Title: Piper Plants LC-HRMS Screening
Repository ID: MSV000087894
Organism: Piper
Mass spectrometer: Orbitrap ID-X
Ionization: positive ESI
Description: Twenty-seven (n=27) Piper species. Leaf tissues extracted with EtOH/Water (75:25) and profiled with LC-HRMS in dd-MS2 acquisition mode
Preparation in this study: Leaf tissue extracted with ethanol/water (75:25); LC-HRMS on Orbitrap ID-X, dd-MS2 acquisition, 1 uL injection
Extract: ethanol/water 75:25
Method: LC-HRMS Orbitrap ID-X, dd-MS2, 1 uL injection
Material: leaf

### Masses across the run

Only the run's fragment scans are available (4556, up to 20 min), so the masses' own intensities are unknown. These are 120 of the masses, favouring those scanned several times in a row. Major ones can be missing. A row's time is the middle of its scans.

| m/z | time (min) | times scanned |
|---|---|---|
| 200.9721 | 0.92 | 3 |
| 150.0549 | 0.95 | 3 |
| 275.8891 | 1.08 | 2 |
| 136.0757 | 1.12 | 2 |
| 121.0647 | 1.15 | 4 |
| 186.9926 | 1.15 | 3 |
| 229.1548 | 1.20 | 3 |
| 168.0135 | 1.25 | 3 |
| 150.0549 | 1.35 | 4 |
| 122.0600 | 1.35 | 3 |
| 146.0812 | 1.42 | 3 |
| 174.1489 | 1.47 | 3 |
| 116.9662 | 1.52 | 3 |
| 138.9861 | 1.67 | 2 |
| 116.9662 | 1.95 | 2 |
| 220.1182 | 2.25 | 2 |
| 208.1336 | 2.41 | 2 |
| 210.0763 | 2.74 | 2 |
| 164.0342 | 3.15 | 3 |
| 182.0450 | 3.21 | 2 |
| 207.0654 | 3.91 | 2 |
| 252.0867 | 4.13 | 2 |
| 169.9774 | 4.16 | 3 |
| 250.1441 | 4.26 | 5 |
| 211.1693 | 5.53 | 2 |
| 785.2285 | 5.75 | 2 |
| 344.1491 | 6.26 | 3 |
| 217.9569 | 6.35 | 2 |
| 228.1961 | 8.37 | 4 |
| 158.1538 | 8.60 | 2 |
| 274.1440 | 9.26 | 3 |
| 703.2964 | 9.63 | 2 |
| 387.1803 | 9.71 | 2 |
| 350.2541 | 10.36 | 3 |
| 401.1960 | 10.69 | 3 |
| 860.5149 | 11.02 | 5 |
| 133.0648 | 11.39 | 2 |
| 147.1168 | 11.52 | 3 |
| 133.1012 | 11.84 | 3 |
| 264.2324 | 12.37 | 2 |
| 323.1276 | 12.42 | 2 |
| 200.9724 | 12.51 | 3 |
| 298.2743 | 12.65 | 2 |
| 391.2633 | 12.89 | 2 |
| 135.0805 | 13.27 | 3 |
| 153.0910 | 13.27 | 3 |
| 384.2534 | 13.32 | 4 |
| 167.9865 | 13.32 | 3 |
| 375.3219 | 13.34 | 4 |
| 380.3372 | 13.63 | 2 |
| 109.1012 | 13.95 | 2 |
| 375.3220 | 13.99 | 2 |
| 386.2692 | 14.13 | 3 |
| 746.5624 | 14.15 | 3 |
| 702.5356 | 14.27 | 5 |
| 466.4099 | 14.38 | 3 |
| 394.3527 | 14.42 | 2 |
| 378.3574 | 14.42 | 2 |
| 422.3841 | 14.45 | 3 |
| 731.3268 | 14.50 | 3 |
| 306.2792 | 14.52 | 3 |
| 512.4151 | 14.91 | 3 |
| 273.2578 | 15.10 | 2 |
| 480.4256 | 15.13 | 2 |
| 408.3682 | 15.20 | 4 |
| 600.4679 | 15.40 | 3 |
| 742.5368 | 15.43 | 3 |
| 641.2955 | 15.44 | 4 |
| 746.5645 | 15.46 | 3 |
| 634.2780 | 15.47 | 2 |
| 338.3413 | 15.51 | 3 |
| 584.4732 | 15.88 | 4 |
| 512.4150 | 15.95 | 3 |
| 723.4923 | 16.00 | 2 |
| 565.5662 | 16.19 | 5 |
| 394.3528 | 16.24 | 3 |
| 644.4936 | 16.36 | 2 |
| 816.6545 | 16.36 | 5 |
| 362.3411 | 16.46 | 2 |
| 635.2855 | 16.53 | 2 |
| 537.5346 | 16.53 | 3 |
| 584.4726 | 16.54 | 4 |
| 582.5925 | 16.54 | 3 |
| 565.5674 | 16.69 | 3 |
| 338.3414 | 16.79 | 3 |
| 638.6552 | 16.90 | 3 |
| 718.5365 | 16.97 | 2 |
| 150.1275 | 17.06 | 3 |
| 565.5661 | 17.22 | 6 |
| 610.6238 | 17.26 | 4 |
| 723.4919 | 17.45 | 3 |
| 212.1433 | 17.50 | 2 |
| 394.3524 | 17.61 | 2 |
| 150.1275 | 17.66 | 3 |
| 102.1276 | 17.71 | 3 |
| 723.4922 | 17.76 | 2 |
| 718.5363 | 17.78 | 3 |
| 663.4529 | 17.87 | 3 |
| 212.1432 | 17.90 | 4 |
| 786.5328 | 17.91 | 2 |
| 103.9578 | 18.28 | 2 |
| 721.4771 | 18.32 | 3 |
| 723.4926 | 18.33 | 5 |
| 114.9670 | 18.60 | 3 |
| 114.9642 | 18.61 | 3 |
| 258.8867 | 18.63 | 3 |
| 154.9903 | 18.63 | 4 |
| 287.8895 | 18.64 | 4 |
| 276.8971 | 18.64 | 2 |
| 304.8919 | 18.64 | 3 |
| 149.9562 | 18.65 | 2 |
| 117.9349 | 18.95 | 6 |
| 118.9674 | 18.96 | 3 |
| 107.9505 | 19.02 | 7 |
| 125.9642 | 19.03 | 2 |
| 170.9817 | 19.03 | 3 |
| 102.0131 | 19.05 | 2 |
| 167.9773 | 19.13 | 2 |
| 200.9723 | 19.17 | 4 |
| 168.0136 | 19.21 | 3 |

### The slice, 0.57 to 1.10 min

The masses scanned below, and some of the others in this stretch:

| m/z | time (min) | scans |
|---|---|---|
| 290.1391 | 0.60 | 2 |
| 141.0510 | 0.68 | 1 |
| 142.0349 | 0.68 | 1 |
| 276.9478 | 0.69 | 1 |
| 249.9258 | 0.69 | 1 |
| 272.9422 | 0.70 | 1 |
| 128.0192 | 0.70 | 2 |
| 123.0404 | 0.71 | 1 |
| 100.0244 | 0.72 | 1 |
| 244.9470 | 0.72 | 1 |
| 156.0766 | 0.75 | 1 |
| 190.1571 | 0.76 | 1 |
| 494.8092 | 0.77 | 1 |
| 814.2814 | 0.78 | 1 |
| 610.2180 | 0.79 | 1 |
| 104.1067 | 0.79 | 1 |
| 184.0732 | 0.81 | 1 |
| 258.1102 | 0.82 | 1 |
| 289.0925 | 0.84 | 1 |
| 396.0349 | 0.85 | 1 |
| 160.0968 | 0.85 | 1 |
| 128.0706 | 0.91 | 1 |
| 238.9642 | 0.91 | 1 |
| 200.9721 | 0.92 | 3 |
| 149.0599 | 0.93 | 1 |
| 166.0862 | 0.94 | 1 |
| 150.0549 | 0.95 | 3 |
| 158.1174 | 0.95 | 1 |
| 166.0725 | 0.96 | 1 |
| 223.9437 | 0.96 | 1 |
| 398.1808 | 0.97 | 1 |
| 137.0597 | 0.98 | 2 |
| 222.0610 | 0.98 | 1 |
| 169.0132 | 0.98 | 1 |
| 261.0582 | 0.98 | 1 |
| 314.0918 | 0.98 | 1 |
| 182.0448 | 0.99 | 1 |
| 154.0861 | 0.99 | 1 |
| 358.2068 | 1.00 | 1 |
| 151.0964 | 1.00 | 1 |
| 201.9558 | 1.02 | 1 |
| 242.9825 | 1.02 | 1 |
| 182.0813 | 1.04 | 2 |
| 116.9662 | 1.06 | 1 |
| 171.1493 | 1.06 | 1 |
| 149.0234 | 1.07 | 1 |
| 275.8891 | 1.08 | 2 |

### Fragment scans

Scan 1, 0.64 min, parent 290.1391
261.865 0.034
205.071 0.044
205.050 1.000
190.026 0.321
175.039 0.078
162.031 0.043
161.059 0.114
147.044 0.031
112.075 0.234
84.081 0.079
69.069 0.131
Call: Tentatively COc1cc2c(cc1C=CC(=O)N1CCCCC1)OCO2 or a related isomer (C16H19NO4, [M+H]+). (p = 0.52).
Annotated peaks: 205.050 C11H9O4+; 190.026 C10H6O4+•; 175.039 C10H7O3+; 161.059 C10H9O2+; 112.075 C6H10NO+; 84.081 C5H10N+; 69.069 C5H9+
Ranked candidates for C16H19NO4 [M+H]+: COc1cc2c(cc1C=CC(=O)N1CCCCC1)OCO2: 0.40; COc1cc(C=CC(=O)N2CCCCC2)cc2c1OCO2: 0.04; none of these: 0.56

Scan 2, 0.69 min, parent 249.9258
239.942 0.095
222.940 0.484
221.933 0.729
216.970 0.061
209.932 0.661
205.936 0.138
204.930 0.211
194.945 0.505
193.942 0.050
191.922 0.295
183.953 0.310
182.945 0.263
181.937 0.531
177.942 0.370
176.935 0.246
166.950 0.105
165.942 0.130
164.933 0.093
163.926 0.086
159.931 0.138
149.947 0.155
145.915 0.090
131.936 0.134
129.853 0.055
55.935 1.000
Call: Likely inorganic or metal-containing ion. (p = 0.80)

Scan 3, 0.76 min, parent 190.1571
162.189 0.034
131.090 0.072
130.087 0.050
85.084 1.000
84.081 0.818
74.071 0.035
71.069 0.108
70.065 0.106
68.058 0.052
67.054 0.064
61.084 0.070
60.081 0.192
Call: Small ions: 130.087 C6H12NO2+, 84.081 C5H10N+, 70.065 C4H8N+, 67.054 C5H7+, 60.081 C3H10N+.

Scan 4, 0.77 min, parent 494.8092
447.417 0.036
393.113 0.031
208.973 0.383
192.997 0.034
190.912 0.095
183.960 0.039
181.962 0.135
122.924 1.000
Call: Likely inorganic or metal-containing ion. (p = 0.80)

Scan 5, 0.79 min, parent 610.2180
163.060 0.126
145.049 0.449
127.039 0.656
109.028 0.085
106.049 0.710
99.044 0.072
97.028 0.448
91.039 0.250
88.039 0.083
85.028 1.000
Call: Small ions: 163.060 C6H11O5+, 145.049 C6H9O4+, 127.039 C6H7O3+, 109.028 C6H5O2+, 106.049 C3H8NO3+, 99.044 C5H7O2+, 97.028 C5H5O2+, 91.039 C3H7O3+, 88.039 C3H6NO2+, 85.028 C4H5O2+.

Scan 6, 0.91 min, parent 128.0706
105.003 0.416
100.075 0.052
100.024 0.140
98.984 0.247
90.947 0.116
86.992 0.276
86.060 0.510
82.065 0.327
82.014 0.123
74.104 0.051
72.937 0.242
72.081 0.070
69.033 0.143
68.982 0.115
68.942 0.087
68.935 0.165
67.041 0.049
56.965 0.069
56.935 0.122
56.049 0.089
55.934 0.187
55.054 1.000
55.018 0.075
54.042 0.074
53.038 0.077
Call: The ion is C6H10NO2+. May be an in-source fragment. Some main peaks are unassigned, so the spectrum may be mixed.

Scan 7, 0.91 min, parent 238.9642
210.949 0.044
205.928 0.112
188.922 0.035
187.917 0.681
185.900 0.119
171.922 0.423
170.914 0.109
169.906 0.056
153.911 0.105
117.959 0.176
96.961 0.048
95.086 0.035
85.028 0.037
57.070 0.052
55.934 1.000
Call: Likely inorganic or metal-containing ion. (p = 0.80)

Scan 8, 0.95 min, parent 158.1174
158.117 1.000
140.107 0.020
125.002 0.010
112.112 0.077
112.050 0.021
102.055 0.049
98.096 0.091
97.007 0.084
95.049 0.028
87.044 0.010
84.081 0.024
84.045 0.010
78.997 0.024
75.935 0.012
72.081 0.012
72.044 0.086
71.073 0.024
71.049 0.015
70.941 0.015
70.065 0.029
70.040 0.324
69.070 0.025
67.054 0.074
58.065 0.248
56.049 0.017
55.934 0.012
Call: The ion is C8H16NO2+. (p = 0.97).
Annotated peaks: 158.117 C8H16NO2+ precursor; 140.107 C8H14NO+; 112.112 C7H14N+; 102.055 C4H8NO2+; 98.096 C6H12N+; 95.049 C6H7O+; 84.081 C5H10N+; 72.044 C3H6NO+; 71.049 C4H7O+; 70.065 C4H8N+; 69.070 C5H9+; 67.054 C5H7+; 58.065 C3H8N+; 56.049 C3H6N+

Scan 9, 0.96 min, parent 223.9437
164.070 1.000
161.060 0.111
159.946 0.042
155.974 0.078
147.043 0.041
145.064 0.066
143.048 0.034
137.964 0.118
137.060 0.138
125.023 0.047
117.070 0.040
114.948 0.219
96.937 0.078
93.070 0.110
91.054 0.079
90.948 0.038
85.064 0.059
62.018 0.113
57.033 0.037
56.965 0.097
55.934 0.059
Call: Unassigned.

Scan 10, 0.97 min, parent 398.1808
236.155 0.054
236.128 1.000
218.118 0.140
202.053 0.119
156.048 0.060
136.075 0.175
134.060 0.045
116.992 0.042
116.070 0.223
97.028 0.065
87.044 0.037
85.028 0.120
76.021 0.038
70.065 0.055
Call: The ion is C19H28NO8+. (p = 0.95).
Annotated peaks: 236.128 C13H18NO3+; 218.118 C13H16NO2+; 136.075 C8H10NO+; 134.060 C8H8NO+; 116.070 C5H10NO2+; 97.028 C5H5O2+; 85.028 C4H5O2+; 70.065 C4H8N+
Ranked candidates for C19H27NO8 [M+H]+: (beta-glucosyl)-O-mycofactocinol, CC1(C)C(O)=C(O)NC1Cc1ccc(OC2OC(CO)C(O)C(O)C2O)cc1: 0.22; none of these: 0.78

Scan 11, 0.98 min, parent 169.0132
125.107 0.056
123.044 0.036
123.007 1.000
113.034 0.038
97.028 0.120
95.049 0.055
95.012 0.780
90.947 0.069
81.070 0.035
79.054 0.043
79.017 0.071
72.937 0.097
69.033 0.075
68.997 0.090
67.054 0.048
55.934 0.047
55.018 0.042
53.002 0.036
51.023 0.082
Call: The ion is C7H5O5+. (p = 1.00).
Annotated peaks: 97.028 C5H5O2+; 95.012 C5H3O2+; 79.017 C5H3O+; 69.033 C4H5O+; 68.997 C3HO2+; 55.018 C3H3O+; 51.023 C4H3+

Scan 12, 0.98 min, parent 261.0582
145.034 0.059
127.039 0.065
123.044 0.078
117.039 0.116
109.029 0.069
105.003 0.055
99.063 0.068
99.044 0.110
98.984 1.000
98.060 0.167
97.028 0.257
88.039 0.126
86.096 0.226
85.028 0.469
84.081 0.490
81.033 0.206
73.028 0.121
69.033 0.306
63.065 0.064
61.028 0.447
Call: Small ions: 123.044 C7H7O2+, 99.044 C5H7O2+, 98.060 C5H8NO+, 97.028 C5H5O2+, 88.039 C3H6NO2+, 85.028 C4H5O2+, 81.033 C5H5O+, 73.028 C3H5O2+, 69.033 C4H5O+, 61.028 C2H5O2+.

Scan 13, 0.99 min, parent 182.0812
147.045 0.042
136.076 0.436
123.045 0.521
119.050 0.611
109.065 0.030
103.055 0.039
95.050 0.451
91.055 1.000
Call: The ion is C9H12NO3+. This ion alone may not settle the call. (p = 0.98).
Annotated peaks: 123.045 C7H7O2+; 119.050 C8H7O+; 95.050 C6H7O+; 91.055 C7H7+

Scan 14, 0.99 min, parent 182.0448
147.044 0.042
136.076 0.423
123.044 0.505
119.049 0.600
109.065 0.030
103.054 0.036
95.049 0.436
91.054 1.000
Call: Best ion formula, uncertain: C8H8NO4+. (p = 0.53).
Annotated peaks: 123.044 C7H7O2+; 95.049 C6H7O+; 91.054 C7H7+

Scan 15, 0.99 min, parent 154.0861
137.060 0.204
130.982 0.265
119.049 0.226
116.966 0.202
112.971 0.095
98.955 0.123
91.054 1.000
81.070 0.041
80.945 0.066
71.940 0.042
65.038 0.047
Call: The ion is C8H12NO2+. (p = 1.00). Class: Phenols.
Annotated peaks: 137.060 C8H9O2+; 119.049 C8H7O+; 91.054 C7H7+; 81.070 C6H9+; 65.038 C5H5+

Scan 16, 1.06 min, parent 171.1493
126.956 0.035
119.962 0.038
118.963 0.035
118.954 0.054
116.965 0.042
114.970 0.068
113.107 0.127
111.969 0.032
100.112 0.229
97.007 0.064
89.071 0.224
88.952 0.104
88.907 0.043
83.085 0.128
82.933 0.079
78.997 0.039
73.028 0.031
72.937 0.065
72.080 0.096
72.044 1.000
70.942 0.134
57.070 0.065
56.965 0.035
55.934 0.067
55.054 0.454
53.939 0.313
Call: Ion C9H19N2O+, likely [M+H]+ of C9H18N2O; structure open. (p = 0.98).
Annotated peaks: 113.107 C6H13N2+; 100.112 C6H14N+; 89.071 C3H9N2O+; 83.085 C6H11+; 72.080 C4H10N+; 72.044 C3H6NO+; 57.070 C4H9+; 55.054 C4H7+
Ranked candidates for C9H18N2O [M+H]+: 3-Cyclohexyl-1,1-dimethylurea, CN(C)C(=O)NC1CCCCC1: 0.37; none of these: 0.63

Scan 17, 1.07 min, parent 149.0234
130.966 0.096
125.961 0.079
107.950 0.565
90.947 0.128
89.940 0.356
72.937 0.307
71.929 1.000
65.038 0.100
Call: Likely inorganic or metal-containing ion. (p = 0.80)

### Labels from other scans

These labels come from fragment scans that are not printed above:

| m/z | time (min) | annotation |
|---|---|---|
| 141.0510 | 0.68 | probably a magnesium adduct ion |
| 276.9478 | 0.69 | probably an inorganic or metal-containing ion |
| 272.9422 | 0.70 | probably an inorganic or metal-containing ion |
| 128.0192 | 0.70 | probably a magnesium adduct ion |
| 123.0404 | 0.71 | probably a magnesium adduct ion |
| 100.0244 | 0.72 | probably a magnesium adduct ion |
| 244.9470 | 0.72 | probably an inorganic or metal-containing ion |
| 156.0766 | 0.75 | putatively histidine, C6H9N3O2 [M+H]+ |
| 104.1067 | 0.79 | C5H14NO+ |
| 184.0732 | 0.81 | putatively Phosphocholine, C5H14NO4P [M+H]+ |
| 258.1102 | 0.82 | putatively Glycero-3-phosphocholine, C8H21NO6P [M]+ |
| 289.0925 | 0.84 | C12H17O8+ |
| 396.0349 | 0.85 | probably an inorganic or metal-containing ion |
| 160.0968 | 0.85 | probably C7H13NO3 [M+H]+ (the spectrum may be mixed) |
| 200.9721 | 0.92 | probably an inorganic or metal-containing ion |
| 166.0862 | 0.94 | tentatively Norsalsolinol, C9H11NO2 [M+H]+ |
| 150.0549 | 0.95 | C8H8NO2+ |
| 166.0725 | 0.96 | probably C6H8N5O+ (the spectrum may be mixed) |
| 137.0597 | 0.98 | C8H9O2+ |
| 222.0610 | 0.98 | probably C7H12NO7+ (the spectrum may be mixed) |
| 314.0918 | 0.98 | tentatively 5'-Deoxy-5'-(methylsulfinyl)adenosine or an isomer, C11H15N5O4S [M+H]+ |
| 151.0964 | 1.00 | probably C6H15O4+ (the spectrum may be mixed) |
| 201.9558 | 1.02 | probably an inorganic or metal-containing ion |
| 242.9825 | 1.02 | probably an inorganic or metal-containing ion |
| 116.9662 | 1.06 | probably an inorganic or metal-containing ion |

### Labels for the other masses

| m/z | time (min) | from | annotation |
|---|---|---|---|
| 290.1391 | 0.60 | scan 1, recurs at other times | tentatively COc1cc2c(cc1C=CC(=O)N1CCCCC1)OCO2 or an isomer, C16H19NO4 [M+H]+ (perhaps background, or a peak's tail) |
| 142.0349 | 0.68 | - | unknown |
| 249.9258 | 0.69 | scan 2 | probably an inorganic or metal-containing ion |
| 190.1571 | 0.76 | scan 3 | unknown |
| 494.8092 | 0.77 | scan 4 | probably an inorganic or metal-containing ion |
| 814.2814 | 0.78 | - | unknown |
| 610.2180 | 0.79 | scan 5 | unknown |
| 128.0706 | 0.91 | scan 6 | probably C6H10NO2+ (the spectrum may be mixed) |
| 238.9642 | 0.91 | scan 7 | probably an inorganic or metal-containing ion |
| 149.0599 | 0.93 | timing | probably [M+H-NH3]+ of the molecule that gives 166.0862 (tentatively Norsalsolinol) |
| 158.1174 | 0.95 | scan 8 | C8H16NO2+ |
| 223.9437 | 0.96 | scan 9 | unknown |
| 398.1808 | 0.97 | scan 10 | C19H28NO8+ |
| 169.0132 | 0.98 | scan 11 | C7H5O5+ |
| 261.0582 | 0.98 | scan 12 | unknown |
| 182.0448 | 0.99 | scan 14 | tentatively C8H8NO4+ |
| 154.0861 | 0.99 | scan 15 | C8H12NO2+ |
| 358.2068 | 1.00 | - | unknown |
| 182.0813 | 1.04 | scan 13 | probably C9H12NO3+ |
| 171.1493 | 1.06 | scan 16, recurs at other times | probably C9H18N2O [M+H]+ (perhaps background, or a peak's tail) |
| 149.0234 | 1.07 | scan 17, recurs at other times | probably an inorganic or metal-containing ion (perhaps background, or a peak's tail) |
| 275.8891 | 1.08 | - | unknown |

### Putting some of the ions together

- At 0.94 min, 2 masses probably come from one molecule, tentatively Norsalsolinol (C9H11NO2): 166.0862 [M+H]+ and 149.0599 [M+H-NH3]+.